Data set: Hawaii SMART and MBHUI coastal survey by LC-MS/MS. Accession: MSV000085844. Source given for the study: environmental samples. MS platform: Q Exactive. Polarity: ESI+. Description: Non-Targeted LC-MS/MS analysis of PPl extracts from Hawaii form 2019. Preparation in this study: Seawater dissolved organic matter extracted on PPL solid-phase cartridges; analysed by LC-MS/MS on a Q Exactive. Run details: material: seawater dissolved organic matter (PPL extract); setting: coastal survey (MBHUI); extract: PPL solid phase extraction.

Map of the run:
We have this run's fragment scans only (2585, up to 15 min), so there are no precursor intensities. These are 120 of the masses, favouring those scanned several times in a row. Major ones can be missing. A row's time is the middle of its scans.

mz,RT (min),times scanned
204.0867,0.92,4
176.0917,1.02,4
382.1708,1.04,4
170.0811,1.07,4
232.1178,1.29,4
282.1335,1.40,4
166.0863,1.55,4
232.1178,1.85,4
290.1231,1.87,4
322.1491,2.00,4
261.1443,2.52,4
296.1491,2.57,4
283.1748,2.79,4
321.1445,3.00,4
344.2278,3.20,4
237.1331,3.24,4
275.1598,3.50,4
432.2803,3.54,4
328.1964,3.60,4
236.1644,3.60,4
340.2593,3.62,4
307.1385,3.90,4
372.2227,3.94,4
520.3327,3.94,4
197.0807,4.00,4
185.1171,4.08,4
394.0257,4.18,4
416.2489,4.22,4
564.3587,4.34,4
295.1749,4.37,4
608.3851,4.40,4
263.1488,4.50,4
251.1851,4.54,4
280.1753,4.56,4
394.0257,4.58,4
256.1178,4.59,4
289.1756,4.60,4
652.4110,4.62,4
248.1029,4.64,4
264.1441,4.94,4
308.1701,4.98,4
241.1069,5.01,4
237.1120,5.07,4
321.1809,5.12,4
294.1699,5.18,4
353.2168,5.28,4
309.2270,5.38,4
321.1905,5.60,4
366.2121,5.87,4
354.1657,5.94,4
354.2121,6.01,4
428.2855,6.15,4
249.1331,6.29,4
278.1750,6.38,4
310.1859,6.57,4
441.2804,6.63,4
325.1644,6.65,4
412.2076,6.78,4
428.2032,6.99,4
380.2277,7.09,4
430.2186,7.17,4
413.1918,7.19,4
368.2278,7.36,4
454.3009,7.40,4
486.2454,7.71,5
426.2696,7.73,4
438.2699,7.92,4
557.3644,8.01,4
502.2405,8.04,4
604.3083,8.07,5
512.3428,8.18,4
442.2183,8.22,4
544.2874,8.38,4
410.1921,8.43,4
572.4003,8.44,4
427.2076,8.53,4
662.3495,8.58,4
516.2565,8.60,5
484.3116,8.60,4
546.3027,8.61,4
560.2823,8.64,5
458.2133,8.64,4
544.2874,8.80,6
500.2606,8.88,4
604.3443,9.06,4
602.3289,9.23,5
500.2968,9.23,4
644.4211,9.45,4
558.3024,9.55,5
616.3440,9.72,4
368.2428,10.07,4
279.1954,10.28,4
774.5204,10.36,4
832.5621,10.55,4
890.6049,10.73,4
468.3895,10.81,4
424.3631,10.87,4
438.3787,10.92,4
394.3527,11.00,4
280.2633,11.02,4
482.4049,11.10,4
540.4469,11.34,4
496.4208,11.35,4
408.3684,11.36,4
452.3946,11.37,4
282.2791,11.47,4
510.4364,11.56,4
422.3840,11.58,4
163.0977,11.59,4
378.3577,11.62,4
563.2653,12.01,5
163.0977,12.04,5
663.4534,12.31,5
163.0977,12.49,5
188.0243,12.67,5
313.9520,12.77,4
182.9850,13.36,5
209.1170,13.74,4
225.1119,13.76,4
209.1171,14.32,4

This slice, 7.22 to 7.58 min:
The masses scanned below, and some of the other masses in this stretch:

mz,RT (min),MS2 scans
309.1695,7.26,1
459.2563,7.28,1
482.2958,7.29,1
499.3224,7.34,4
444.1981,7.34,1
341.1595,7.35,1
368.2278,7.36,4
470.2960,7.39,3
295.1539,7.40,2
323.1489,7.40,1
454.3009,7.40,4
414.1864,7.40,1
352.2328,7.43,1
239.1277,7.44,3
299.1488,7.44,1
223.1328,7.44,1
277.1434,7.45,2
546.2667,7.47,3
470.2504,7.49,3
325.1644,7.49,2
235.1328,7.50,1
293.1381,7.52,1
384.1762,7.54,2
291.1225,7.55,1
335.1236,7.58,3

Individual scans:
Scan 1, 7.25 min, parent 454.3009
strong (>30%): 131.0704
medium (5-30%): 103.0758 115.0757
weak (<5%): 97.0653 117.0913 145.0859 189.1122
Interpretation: Best ion formula, uncertain: C21H44NO9+.

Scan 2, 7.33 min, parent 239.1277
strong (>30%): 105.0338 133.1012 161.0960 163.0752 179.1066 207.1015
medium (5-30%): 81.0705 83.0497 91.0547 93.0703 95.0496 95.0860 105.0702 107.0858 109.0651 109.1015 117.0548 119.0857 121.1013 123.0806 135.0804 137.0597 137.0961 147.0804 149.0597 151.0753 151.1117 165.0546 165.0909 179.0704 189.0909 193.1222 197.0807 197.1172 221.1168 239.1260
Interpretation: Likely formula C13H18O4 ([M+H]+, ion C13H19O4+). Likely class: Benzene and substituted derivatives.

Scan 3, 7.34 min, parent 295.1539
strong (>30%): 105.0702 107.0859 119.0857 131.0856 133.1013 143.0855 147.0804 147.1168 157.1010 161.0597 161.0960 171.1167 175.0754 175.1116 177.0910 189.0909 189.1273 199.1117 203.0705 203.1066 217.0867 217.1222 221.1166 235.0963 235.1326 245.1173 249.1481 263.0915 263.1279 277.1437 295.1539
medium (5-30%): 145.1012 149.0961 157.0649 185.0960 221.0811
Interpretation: Neutral losses: H2O to 277.1437, CH4O to 263.1279, C2H4O2 to 235.1326, C6H10O5 to 133.1013. Likely formula C16H22O5 ([M+H]+, ion C16H23O5+).

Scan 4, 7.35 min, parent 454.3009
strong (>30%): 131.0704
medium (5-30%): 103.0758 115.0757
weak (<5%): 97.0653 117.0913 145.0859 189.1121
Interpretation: Best ion formula, uncertain: C21H44NO9+.

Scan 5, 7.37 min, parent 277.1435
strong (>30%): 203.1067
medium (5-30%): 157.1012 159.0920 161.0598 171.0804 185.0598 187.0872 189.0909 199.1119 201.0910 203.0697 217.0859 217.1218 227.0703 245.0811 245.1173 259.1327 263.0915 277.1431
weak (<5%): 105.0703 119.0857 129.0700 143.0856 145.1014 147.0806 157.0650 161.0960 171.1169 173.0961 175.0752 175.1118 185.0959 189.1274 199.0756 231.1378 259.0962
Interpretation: The ion is C16H21O4+.

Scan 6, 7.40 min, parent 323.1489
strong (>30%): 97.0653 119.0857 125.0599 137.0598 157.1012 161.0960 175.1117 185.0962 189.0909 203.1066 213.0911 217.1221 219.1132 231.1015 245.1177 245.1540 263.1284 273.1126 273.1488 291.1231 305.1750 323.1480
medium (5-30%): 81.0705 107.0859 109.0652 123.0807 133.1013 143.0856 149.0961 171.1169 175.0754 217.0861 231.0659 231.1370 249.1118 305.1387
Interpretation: Neutral losses: CH4O to 291.1231, C2H4O2 to 263.1284, C6H10O5 to 161.0960, C6H12O6 to 143.0856. Likely formula C17H22O6 ([M+H]+, ion C17H23O6+).

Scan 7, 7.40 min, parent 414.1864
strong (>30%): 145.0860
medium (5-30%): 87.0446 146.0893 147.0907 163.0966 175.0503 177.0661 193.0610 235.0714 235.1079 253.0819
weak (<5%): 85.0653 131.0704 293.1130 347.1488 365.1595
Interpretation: Fragments with one fitting formula: 145.0860 C7H13O3+, 87.0446 C4H7O2+. Tentative formulas, best first: C18H28N3O8+, score 0.28. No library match.

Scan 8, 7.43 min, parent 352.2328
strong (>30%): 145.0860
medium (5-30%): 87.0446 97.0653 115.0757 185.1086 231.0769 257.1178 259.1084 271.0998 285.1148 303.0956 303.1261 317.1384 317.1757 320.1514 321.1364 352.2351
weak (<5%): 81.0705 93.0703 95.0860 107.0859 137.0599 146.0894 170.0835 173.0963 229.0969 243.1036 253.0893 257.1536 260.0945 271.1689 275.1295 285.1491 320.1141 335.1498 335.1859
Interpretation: Best ion formula, uncertain: C16H34NO7+.

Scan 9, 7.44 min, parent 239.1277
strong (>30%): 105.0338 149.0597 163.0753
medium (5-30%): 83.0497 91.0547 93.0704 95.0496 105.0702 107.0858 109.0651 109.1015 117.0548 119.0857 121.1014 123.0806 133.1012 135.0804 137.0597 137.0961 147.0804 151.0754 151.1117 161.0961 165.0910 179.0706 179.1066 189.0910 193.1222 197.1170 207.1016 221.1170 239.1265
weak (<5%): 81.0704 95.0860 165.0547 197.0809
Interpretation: Likely formula C13H18O4 ([M+H]+, ion C13H19O4+). Likely class: Benzene and substituted derivatives.

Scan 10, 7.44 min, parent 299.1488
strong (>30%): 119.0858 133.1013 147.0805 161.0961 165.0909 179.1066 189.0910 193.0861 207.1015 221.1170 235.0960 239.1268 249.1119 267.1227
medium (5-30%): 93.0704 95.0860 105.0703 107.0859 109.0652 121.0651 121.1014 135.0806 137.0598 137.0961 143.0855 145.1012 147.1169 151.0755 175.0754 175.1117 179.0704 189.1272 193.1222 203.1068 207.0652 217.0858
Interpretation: Neutral losses: CH4O to 267.1227, C6H10O5 to 137.0961, C6H12O6 to 119.0858. Likely formula C15H22O6 ([M+H]+, ion C15H23O6+).

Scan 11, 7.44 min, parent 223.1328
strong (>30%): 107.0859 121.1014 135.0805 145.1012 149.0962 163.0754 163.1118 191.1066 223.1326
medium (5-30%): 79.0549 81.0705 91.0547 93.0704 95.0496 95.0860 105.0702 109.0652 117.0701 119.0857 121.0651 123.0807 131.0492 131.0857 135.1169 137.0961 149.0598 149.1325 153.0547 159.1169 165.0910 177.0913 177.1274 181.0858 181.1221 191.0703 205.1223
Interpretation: The ion is C13H19O3+.

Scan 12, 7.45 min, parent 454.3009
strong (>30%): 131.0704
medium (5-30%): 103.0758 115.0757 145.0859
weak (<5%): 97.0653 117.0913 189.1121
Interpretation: Best ion formula, uncertain: C21H44NO9+.

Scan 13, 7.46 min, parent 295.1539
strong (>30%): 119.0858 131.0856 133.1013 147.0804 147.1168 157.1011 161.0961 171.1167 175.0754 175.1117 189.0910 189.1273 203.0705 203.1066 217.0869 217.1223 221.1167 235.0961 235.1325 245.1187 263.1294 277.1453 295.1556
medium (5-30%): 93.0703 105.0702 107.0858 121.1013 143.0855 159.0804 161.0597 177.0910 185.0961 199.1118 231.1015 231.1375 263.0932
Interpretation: Neutral losses: H2O to 277.1453, CH4O to 263.1294, C6H10O5 to 133.1013. Likely formula C16H22O5 ([M+H]+, ion C16H23O5+).

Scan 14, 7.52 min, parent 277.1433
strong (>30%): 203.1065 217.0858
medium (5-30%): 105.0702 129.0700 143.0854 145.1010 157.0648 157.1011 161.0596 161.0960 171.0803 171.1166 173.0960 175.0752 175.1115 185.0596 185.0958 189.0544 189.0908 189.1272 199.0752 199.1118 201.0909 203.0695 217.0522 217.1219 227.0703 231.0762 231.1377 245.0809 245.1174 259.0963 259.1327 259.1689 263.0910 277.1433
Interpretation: The ion is C16H21O4+.

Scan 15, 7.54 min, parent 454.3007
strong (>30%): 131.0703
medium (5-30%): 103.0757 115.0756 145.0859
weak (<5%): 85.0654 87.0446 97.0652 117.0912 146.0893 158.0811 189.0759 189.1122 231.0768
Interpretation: Best ion formula, uncertain: C21H44NO9+.

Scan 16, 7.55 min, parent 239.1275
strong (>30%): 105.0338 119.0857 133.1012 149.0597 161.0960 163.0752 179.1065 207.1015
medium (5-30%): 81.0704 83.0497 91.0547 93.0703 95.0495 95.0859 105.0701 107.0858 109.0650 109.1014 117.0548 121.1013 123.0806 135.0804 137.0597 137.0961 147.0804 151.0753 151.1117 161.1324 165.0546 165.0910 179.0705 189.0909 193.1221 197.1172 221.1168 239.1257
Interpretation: Neutral losses: CH4O to 207.1015, CH2O2 to 193.1221, C2H4O2 to 179.1065, C5H8O4 to 107.0858. Likely formula C13H18O4 ([M+H]+, ion C13H19O4+).

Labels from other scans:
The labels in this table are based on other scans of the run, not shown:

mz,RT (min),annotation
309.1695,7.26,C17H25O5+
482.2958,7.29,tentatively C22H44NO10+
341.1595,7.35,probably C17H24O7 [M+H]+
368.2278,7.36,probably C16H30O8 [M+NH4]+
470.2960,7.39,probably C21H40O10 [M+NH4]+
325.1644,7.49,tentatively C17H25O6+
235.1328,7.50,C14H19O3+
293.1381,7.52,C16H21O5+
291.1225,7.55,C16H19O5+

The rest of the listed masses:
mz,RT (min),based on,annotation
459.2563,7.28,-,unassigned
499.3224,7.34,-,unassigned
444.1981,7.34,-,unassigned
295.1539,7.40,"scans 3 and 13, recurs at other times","probably C16H22O5 [M+H]+ (perhaps background, or a peak's tail)"
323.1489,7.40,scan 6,probably C17H22O6 [M+H]+
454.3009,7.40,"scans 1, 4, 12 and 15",tentatively C21H44NO9+
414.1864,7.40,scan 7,unassigned
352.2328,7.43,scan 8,tentatively C16H34NO7+
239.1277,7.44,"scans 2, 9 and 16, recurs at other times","probably C13H18O4 [M+H]+ (perhaps background, or a peak's tail)"
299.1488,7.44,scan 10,probably C15H22O6 [M+H]+
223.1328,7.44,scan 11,C13H19O3+
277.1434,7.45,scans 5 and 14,C16H21O4+
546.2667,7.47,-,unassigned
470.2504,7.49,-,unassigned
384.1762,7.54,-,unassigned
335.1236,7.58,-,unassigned